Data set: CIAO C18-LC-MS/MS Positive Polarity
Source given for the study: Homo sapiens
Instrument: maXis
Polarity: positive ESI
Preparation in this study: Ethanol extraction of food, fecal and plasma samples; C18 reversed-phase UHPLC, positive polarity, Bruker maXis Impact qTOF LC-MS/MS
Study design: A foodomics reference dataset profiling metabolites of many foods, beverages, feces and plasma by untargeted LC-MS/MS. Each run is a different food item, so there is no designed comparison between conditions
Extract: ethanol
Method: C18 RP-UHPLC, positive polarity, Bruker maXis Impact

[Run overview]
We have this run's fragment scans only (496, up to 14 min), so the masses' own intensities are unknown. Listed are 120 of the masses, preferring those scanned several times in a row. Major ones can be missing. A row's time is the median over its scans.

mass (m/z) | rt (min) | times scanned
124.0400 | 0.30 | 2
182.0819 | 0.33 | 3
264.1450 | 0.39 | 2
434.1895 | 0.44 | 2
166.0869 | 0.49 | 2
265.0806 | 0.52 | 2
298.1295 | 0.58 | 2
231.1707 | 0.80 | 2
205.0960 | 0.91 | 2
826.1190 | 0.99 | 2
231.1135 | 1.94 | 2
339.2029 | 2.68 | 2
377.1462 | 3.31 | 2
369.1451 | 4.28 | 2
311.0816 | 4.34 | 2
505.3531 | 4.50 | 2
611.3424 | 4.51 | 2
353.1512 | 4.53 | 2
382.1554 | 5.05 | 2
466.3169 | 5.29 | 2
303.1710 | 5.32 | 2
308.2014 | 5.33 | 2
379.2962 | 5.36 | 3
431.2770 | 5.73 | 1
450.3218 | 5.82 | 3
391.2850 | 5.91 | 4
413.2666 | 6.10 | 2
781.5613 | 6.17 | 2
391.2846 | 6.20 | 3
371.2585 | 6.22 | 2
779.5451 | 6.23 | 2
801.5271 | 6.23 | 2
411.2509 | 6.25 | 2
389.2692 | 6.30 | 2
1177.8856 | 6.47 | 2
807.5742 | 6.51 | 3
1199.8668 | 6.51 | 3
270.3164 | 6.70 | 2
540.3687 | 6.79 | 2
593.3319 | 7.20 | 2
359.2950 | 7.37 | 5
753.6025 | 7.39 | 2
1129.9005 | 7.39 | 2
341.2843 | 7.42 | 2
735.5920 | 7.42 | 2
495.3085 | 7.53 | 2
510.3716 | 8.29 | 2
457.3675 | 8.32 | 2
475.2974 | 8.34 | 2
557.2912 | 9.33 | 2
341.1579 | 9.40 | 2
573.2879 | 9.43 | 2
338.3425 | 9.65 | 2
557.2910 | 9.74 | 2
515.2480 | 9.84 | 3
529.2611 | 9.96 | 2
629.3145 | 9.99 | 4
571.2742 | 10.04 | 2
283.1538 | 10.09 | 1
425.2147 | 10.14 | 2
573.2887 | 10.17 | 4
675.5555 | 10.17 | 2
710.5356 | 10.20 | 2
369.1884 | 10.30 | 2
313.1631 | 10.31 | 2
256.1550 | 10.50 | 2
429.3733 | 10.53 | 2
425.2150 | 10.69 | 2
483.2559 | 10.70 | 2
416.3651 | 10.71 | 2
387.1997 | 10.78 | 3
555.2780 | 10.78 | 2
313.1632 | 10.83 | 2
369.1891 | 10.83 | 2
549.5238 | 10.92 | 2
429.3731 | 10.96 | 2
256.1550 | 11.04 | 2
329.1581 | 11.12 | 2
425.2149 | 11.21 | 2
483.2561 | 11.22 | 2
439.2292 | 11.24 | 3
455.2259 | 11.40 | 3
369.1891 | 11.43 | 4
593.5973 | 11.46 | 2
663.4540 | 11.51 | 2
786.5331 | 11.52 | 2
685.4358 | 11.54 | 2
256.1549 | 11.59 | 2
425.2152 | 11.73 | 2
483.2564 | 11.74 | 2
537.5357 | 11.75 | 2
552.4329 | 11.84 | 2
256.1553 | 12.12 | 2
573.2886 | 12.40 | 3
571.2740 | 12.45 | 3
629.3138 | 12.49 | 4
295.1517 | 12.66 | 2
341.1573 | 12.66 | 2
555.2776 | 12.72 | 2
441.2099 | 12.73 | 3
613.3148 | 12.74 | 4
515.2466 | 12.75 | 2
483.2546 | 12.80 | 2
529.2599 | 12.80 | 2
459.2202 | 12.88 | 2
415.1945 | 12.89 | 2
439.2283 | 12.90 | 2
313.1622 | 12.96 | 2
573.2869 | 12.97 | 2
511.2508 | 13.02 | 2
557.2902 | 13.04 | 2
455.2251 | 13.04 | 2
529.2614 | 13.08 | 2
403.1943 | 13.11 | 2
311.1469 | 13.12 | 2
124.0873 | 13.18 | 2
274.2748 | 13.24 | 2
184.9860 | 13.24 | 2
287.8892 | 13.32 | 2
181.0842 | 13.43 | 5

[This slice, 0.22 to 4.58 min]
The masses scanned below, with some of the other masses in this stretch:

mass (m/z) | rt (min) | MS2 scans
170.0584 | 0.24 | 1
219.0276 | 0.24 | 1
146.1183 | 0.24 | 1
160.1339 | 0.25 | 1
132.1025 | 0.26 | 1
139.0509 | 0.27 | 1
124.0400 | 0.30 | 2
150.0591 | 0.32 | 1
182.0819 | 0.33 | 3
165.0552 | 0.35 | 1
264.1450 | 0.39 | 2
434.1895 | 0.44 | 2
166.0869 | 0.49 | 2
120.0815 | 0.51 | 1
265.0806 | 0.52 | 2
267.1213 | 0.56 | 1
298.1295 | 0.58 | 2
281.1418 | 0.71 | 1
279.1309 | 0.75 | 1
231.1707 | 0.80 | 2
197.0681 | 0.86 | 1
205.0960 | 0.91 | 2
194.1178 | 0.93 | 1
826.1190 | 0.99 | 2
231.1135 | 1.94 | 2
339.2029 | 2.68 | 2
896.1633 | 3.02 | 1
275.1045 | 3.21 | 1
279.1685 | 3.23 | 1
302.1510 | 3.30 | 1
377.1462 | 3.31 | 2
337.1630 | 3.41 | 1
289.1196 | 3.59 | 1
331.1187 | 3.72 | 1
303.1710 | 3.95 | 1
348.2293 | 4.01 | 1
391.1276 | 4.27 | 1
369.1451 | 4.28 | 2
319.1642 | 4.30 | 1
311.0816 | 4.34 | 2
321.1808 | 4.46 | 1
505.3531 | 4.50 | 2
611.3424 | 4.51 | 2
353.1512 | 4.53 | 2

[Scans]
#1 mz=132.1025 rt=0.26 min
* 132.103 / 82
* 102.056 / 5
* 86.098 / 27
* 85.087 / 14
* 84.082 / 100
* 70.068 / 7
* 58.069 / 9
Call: Ion C6H14NO2+, likely [M+H]+ of C6H13NO2; structure open.
Assigned peaks: 84.082 C5H10N+ (loss of CH4O2); 86.098 C5H12N+ (loss of CH2O2); 102.056 C4H8NO2+ (loss of C2H6); 132.103 precursor
Chance of each structure for C6H13NO2 [M+H]+: 4-(2-Hydroxyethyl)morpholine, OCCN1CCOCC1 0.11; none of these 0.89

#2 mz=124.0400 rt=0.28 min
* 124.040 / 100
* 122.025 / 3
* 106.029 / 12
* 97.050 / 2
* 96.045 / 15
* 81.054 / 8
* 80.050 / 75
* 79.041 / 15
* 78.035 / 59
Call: [M+H]+ of nicotinic acid (C6H5NO2); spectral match. O=C(O)c1cccnc1 The spectrum does not separate it from Isonicotinic acid (O=C(O)c1ccncc1). (Organoheterocyclic compounds / Pyridines and derivatives).
Assigned peaks: 78.035 C5H4N+ (loss of CH2O2); 80.050 C5H6N+ (loss of CO2); 96.045 C5H6NO+ (loss of CO); 106.029 C6H4NO+ (loss of H2O); 124.040 precursor

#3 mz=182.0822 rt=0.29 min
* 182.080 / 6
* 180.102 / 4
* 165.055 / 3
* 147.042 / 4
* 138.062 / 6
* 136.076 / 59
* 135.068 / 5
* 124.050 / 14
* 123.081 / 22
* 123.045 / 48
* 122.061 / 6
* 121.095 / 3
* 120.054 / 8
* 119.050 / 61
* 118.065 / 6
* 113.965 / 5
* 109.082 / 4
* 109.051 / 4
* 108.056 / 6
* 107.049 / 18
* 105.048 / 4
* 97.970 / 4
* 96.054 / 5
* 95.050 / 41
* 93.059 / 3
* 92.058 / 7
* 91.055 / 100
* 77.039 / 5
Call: Formula C9H11NO3, ion [M+H]+. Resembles Tyrosine (NC(Cc1ccc(O)cc1)C(=O)O) but not peak for peak; possibly an isomer. (Organic acids and derivatives / Carboxylic acids and derivatives).
Assigned peaks: 77.039 C6H5+; 91.055 C7H7+ (loss of C2H5NO3); 95.050 C6H7O+ (loss of C3H5NO2); 107.049 C7H7O+ (loss of C2H5NO2); 119.050 C8H7O+ (loss of CH5NO2); 136.076 C8H10NO+ (loss of CH2O2); 182.080 precursor

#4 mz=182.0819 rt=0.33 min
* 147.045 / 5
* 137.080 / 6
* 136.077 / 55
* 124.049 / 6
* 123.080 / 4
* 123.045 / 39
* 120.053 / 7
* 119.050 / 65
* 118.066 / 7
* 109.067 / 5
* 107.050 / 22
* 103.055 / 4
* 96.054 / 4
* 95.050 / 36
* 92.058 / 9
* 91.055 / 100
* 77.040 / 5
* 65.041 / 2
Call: Tyrosine, C9H11NO3, [M+H]+, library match (level 2). SMILES NC(Cc1ccc(O)cc1)C(=O)O. Belongs to Organic acids and derivatives / Carboxylic acids and derivatives.
Assigned peaks: 77.040 C6H5+ phenyl; 91.055 C7H7+ benzyl/tropylium; 95.050 C6H7O+ (piece *c1ccc(O)cc1); 103.055 C8H7+ (loss of CH5NO3); 107.050 C7H7O+ hydroxybenzyl; 118.066 C8H8N+ (loss of CH2O2 + H2O); 119.050 C8H7O+ (loss of CH5NO2); 136.077 C8H10NO+ tyrosine immonium; 147.045 C9H7O2+ (loss of H2O + NH3)

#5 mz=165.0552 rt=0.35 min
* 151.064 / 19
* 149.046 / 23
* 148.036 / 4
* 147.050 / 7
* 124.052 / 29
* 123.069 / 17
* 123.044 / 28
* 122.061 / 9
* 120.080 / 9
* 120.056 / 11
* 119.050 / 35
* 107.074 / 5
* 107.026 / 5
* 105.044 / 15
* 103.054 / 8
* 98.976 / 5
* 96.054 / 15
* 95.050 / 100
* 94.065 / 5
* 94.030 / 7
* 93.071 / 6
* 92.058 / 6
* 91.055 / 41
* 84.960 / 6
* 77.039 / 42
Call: Composition C9H9O3+; not identified further.
Assigned peaks: 77.039 C6H5+ (loss of C3H4O3); 91.055 C7H7+ (loss of C2H2O3); 93.071 C7H9+ (loss of C2O3); 95.050 C6H7O+ (loss of C3H2O2); 103.054 C8H7+ (loss of CH2O3); 119.050 C8H7O+ (loss of CH2O2); 124.052 C7H8O2+•

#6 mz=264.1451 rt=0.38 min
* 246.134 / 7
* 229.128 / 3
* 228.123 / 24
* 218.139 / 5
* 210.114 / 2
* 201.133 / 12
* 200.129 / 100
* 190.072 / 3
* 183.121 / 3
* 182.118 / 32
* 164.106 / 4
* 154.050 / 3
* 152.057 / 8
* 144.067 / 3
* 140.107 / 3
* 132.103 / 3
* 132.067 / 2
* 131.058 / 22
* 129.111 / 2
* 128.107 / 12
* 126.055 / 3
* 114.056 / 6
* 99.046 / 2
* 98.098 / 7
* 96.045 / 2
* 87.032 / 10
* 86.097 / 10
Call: Ion C11H22NO6+, likely [M+H]+ of C11H21NO6; structure open. Likely class: Carboxylic acids and derivatives.
Assigned peaks: 86.097 C5H12N+; 98.098 C6H12N+; 114.056 C5H8NO2+; 128.107 C7H14NO+; 182.118 C10H16NO2+; 200.129 C10H18NO3+ (loss of CH2O2 + H2O); 218.139 C10H20NO4+ (loss of CH2O2); 228.123 C11H18NO4+ (loss of 2 H2O); 246.134 C11H20NO5+ (loss of H2O)
Chance of each structure for C11H21NO6 [M+H]+: CC(C)CC(NCC(=O)C(O)C(O)CO)C(=O)O 0.19; CC(C)CC(NCC1(O)OCC(O)C1O)C(=O)O (in silico) 0.16; none of these 0.65

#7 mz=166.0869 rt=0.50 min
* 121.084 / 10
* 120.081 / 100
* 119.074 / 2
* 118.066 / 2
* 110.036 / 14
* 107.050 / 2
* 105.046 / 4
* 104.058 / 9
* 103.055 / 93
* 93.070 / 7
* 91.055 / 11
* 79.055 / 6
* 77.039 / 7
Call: Putatively Phenylalanine (C9H11NO2, [M+H]+): NC(Cc1ccccc1)C(=O)O. Belongs to Organic acids and derivatives / Carboxylic acids and derivatives.
Assigned peaks: 79.055 C6H7+ (piece *c1ccccc1); 91.055 C7H7+ benzyl/tropylium; 93.070 C7H9+ (piece *Cc1ccccc1); 103.055 C8H7+ (loss of CH5NO2); 120.081 C8H10N+ phenylalanine immonium

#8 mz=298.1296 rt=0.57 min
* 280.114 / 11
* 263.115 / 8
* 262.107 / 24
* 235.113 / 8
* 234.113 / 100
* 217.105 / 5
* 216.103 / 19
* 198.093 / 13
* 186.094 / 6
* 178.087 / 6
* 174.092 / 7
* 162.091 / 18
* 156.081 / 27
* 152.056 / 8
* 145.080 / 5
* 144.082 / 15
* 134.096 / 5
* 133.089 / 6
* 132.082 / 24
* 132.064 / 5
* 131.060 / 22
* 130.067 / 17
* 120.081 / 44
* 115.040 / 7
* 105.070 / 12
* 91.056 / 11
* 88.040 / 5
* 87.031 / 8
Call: Ion C14H20NO6+, likely [M+H]+ of C14H19NO6; structure open. Likely class: Carboxylic acids and derivatives.
Assigned peaks: 88.040 C3H6NO2+; 105.070 C8H9+; 115.040 C5H7O3+; 120.081 C8H10N+; 132.082 C9H10N+; 134.096 C9H12N+; 144.082 C10H10N+; 152.056 C4H10NO5+; 156.081 C11H10N+; 174.092 C11H12NO+; 178.087 C10H12NO2+; 198.093 C13H12NO+; 216.103 C13H14NO2+; 234.113 C13H16NO3+ (loss of CH2O2 + H2O); 262.107 C14H16NO4+ (loss of 2 H2O)
Chance of each structure for C14H19NO6 [M+H]+: O=C(O)C(Cc1ccccc1)NCC1(O)OCC(O)C1O 0.28; O=CC(NC(Cc1ccccc1)C(=O)O)C(O)C(O)CO (in silico) 0.05; O=C(O)C(Cc1ccccc1)N=CC(O)C(O)C(O)CO (in silico) 0.03; none of these 0.64

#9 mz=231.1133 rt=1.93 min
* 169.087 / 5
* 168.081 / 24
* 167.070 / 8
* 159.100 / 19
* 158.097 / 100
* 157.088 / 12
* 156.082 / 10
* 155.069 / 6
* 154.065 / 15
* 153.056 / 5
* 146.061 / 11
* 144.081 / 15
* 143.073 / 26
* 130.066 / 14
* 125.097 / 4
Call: Level 2: Tetrahydroharman-3-carboxylic acid | C13H14N2O2 | [M+H]+ | c1cccc2[nH]c3c(c12)CC(C(=O)O)NC3C. (Harmala alkaloids).
Assigned peaks: 130.066 C9H8N+ indolylmethyl (quinolinium); 143.073 C10H9N+•; 144.081 C10H10N+ (loss of C3H5NO2); 146.061 C9H8NO+ (loss of C4H7NO); 154.065 C11H8N+ (loss of C2H7NO2); 156.082 C11H10N+ (loss of C2H5NO2); 158.097 C11H12N+ (loss of C2H3NO2); 168.081 C12H10N+ (loss of CH5NO2)

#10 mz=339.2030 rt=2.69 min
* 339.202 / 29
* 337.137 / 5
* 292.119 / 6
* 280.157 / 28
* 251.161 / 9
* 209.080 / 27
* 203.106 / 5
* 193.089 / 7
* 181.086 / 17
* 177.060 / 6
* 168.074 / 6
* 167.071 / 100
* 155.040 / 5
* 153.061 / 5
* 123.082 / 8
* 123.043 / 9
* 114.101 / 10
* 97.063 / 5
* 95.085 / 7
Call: Tentative formulas, best first: C16H27N4O4+ 0.15.

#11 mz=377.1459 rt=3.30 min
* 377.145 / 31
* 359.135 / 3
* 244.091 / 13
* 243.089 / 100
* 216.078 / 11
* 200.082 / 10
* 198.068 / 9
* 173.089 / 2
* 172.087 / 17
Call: [M+H]+, C17H20N4O6, Cc1cc2nc3c(O)nc(=O)nc-3n(CC(O)C(O)C(O)CO)c2cc1C, Riboflavin [level 2]. Belongs to Organoheterocyclic compounds / Pteridines and derivatives.
Assigned peaks: 198.068 C11H8N3O+; 200.082 C11H10N3O+; 216.078 C11H10N3O2+; 377.145 precursor

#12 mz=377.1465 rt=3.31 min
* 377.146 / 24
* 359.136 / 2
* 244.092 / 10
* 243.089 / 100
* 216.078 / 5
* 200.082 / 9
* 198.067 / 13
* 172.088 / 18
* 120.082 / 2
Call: Level 2: Riboflavin | C17H20N4O6 | [M+H]+ | Cc1cc2nc3c(O)nc(=O)nc-3n(CC(O)C(O)C(O)CO)c2cc1C. (Pteridines and derivatives).
Assigned peaks: 172.088 C10H10N3+; 198.067 C11H8N3O+; 200.082 C11H10N3O+; 243.089 C12H11N4O2+ (piece *n1c2nc(=O)nc(O)c-2nc2cc(C)c(C)cc21); 359.136 C17H19N4O5+ (loss of H2O); 377.146 precursor

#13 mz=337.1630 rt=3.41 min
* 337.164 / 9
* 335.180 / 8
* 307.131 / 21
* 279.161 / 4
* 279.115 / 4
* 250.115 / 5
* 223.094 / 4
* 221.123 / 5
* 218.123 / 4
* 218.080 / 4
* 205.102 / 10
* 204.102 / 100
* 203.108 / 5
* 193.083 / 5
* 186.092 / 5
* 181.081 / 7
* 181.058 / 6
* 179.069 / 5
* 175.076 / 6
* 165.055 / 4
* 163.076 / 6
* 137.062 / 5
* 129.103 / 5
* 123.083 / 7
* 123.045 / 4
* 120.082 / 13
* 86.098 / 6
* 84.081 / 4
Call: Low-mass fragments fit 120.082 C8H10N+, 86.098 C5H12N+.

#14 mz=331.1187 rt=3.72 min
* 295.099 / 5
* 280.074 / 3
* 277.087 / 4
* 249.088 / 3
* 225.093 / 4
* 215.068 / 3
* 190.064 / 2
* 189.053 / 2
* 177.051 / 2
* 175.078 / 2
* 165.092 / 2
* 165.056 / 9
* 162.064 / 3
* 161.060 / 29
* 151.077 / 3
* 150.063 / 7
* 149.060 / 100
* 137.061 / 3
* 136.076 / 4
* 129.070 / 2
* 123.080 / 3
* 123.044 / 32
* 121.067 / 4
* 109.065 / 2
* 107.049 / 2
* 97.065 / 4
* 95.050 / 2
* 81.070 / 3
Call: Ion C18H19O6+, likely [M+H]+ of C18H18O6; structure open. Likely class: Furanoid lignans.
Assigned peaks: 149.060 C9H9O2+; 161.060 C10H9O2+; 165.056 C9H9O3+; 225.093 C15H13O2+; 295.099 C18H15O4+ (loss of 2 H2O)
Chance of each structure for C18H18O6 [M+H]+: 3,4-bis[(3,4-dihydroxyphenyl)methyl]oxolan-2-one, O=C1OCC(Cc2ccc(O)c(O)c2)C1Cc1ccc(O)c(O)c1 0.13; O=C1OCC(Cc2cc(O)cc(O)c2)C1Cc1cc(O)cc(O)c1 (in silico) 0.06; none of these 0.81

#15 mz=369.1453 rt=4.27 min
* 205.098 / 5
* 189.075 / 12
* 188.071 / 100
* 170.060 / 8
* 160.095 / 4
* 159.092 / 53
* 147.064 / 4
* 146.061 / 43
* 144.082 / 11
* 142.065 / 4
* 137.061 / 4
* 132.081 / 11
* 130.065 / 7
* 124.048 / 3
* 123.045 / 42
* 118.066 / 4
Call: Ion C20H21N2O5+, likely [M+H]+ of C20H20N2O5; structure open. Likely class: Carboxylic acids and derivatives.
Assigned peaks: 118.066 C8H8N+; 130.065 C9H8N+; 132.081 C9H10N+; 144.082 C10H10N+; 146.061 C9H8NO+; 159.092 C10H11N2+; 170.060 C11H8NO+; 188.071 C11H10NO2+; 205.098 C11H13N2O2+
Chance of each structure for C20H20N2O5 [M+H]+: O=C(CCc1ccc(O)c(O)c1)NC(Cc1c[nH]c2ccccc12)C(=O)O (in silico) 0.20; none of these 0.80

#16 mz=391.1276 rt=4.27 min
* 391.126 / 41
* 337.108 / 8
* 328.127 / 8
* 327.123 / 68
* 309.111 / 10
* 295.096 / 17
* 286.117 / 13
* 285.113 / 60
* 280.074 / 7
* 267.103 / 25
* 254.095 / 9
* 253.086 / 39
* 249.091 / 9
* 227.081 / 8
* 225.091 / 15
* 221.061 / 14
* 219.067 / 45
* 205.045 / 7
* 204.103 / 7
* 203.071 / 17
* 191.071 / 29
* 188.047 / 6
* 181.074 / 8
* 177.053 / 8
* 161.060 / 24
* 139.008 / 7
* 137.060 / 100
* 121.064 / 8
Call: Elutes with scan 15, and the two masses fit one molecule, C20H20N2O5, as [M+H]+ there and [M+Na]+ here. The ion is then C20H20N2NaO5+.
Assigned peaks: 121.064 C8H9O+; 161.060 C10H9O2+; 177.053 C8H10NaO3+; 181.074 C10H10N2Na+; 188.047 C12H7NNa+; 191.071 C11H11O3+; 203.071 C12H11O3+; 204.103 C12H14NO2+; 219.067 C12H11O4+; 221.061 C15H9O2+; 225.091 C15H13O2+; 227.081 C11H12N2NaO2+; 254.095 C17H13NNa+; 267.103 C17H15O3+; 285.113 C17H17O4+; 309.111 C17H18NaO4+ (loss of C3H2N2O); 337.108 C20H17O5+ (loss of H3N2Na); 391.126 precursor

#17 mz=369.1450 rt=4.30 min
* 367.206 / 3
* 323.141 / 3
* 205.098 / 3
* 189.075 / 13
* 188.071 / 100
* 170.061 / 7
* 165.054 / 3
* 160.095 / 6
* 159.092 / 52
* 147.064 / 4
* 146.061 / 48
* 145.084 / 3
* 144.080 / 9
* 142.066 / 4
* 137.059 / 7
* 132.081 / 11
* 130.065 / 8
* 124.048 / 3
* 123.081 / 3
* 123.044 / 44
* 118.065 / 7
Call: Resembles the [M+H]+ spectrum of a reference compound (O=C(CCc1ccccc1)NC(Cc1c[nH]c2ccccc12)C(=O)O, m/z 337.1547); the precursor differs by +O2. (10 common, 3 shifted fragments) Formula C20H20N2O5, [M+H]+. Suggests two more oxygens. The formula is firmer than the structure.
Assigned peaks: 118.065 C8H8N+; 130.065 C9H8N+; 132.081 C9H10N+; 142.066 C10H8N+; 144.080 C10H10N+; 146.061 C9H8NO+; 159.092 C10H11N2+; 165.054 C9H9O3+; 170.061 C11H8NO+; 188.071 C11H10NO2+; 205.098 C11H13N2O2+; 323.141 C19H19N2O3+ (loss of CH2O2)

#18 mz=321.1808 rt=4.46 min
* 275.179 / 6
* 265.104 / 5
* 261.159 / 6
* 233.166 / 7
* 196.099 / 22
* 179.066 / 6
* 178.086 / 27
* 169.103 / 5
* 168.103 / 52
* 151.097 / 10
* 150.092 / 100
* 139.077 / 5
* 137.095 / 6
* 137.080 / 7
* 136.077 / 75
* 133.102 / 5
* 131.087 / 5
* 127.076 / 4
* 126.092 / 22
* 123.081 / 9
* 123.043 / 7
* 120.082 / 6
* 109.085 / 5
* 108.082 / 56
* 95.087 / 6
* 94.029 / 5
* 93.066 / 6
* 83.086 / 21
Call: Ion C17H25N2O4+, likely [M+H]+ of C17H24N2O4; structure open.
Assigned peaks: 83.086 C6H11+; 93.066 C2H9N2O2+; 94.029 C5H4NO+; 108.082 C7H10N+; 120.082 C8H10N+; 126.092 C7H12NO+; 127.076 C7H11O2+; 131.087 C10H11+; 133.102 C10H13+; 136.077 C8H10NO+; 150.092 C9H12NO+; 168.103 C9H14NO2+; 169.103 C13H13+; 233.166 C14H21N2O+ (loss of C3H4O3)

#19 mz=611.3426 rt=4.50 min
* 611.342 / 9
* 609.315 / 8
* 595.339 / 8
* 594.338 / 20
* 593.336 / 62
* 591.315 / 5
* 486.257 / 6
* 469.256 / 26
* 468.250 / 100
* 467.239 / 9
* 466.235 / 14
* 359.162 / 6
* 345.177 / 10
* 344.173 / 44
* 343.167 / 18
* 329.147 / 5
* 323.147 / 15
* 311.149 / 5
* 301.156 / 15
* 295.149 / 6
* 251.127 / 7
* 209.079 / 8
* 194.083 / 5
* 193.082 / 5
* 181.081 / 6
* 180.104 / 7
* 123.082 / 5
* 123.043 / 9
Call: Ion C33H47N4O7+, likely [M+H]+ of C33H46N4O7; structure open. Likely class: Tetrapyrroles and derivatives.
Assigned peaks: 193.082 C6H13N2O5+; 295.149 C23H19+; 301.156 C17H21N2O3+; 329.147 C13H21N4O6+; 343.167 C19H23N2O4+; 344.173 C16H26NO7+; 359.162 C19H23N2O5+; 466.235 C26H32N3O5+; 468.250 C26H34N3O5+; 593.336 C33H45N4O6+ (loss of H2O); 611.342 precursor
Chance of each structure for C33H46N4O7 [M+H]+: CCC1C(C=C2NC(Cc3[nH]c(CC4NC(=O)C(C(C)O)=C4C)c(C)c3CCC(=O)O)=C(CCC(=O)O)C2C)NC(=O)C1C 0.06; CC=C1C(O)NC(Cc2[nH]c(C=c3[nH]c(=C(O)C4NC(=O)C(C)C4CC)c(C)c3CCC(=O)O)c(CCC(=O)O)c2C)C1C 0.06; none of these 0.88

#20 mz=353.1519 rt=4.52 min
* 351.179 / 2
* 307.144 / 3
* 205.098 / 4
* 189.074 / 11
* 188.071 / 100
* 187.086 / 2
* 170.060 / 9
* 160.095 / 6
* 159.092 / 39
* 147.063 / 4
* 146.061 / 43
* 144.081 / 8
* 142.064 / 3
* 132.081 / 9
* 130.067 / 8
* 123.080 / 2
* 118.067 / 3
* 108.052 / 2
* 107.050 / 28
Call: [M+H]+ of C20H20N2O4; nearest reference O=C(O)C(Cc1ccccc1)NC(Cc1c[nH]c2ccccc12)C(=O)O, or a close isomer.
Assigned peaks: 118.067 C8H8N+; 132.081 C9H10N+; 144.081 C10H10N+; 146.061 C9H8NO+; 170.060 C11H8NO+; 188.071 C11H10NO2+; 307.144 C19H19N2O2+ (loss of CH2O2)

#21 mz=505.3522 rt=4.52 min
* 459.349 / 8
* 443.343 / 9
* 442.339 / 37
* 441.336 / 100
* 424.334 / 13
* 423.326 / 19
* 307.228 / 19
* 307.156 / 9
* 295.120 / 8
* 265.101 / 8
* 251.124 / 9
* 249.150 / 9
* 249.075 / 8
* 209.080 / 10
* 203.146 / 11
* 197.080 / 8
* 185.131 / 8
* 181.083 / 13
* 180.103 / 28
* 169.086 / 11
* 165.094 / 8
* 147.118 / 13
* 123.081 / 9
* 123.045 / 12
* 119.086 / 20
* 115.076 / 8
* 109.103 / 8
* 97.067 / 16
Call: Composition C30H49O6+; not identified further.
Assigned peaks: 115.076 C6H11O2+; 119.086 C9H11+; 147.118 C11H15+; 249.150 C15H21O3+; 295.120 C15H19O6+; 307.156 C17H23O5+; 307.228 C19H31O3+; 423.326 C29H43O2+; 424.334 C29H44O2+•; 441.336 C29H45O3+ (loss of CH2O2 + H2O); 459.349 C29H47O4+ (loss of CH2O2)

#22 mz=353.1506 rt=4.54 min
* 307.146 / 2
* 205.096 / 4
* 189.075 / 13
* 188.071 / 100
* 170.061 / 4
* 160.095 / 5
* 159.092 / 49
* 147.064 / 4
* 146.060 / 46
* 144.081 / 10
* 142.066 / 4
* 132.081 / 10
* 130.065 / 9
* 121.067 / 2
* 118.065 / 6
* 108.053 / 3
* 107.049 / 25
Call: Level 3: related to the [M+H]+ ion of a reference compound, O=C(CCc1ccccc1)NC(Cc1c[nH]c2ccccc12)C(=O)O, with +O (+15.9949 Da). 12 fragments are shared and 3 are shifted. So [M+H]+ of C20H20N2O4. Most simply an extra oxygen (hydroxylated or oxidized form), position undetermined. Treat the relationship as a lead only.
Assigned peaks: 107.049 C7H7O+; 118.065 C8H8N+; 130.065 C9H8N+; 132.081 C9H10N+; 142.066 C10H8N+; 144.081 C10H10N+; 146.060 C9H8NO+; 159.092 C10H11N2+; 170.061 C11H8NO+; 188.071 C11H10NO2+; 307.146 C19H19N2O2+ (loss of CH2O2)

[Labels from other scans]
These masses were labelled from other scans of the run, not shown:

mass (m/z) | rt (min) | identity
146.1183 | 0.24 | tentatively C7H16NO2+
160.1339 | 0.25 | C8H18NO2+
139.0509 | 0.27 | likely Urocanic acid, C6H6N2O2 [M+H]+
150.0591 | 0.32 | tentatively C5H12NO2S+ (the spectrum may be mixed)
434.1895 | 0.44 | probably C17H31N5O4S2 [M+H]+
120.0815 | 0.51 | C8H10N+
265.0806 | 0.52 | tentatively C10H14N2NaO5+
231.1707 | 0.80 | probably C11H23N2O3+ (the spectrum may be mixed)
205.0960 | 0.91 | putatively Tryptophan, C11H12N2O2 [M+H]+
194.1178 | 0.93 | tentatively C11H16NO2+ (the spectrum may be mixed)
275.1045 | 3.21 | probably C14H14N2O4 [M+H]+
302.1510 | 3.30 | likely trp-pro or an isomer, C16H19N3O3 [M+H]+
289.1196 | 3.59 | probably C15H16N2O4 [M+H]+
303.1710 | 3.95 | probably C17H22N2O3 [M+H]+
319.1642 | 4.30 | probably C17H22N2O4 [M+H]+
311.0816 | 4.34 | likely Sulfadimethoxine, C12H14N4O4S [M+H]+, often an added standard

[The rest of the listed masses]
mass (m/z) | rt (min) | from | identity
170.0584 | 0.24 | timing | probably [M+K]+ of the molecule that gives 132.1025 (C6H13NO2)
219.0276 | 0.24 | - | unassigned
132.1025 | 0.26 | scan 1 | probably C6H13NO2 [M+H]+
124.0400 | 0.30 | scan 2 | putatively nicotinic acid or an isomer, C6H5NO2 [M+H]+
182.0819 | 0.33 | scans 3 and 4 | putatively Tyrosine, C9H11NO3 [M+H]+
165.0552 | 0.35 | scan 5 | C9H9O3+
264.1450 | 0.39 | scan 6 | probably C11H21NO6 [M+H]+
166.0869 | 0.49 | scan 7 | putatively Phenylalanine, C9H11NO2 [M+H]+
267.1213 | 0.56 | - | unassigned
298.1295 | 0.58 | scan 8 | probably C14H19NO6 [M+H]+
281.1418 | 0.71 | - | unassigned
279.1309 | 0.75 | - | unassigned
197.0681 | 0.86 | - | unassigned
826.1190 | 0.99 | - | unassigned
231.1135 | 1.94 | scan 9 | putatively Tetrahydroharman-3-carboxylic acid, C13H14N2O2 [M+H]+
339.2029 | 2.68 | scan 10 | unassigned
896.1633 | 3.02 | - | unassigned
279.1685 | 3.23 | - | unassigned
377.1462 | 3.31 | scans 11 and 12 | putatively Riboflavin, C17H20N4O6 [M+H]+
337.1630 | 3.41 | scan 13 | unassigned
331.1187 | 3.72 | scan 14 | probably C18H18O6 [M+H]+
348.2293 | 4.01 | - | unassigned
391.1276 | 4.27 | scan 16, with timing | probably [M+Na]+ of the molecule that gives 369.1451 (C20H20N2O5)
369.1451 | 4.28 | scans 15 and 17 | probably C20H20N2O5 [M+H]+
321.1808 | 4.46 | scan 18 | probably C17H24N2O4 [M+H]+
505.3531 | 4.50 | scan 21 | C30H49O6+
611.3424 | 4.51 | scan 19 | probably C33H46N4O7 [M+H]+
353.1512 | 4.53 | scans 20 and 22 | tentatively O=C(O)C(Cc1ccccc1)NC(Cc1c[nH]c2ccccc12)C(=O)O or an isomer, C20H20N2O4 [M+H]+

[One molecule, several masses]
- At 0.26 min, 2 masses probably come from one molecule, C6H13NO2: 132.1025 [M+H]+ and 170.0584 [M+K]+.
- At 4.28 min, 2 masses probably come from one molecule, C20H20N2O5: 369.1451 [M+H]+ and 391.1276 [M+Na]+.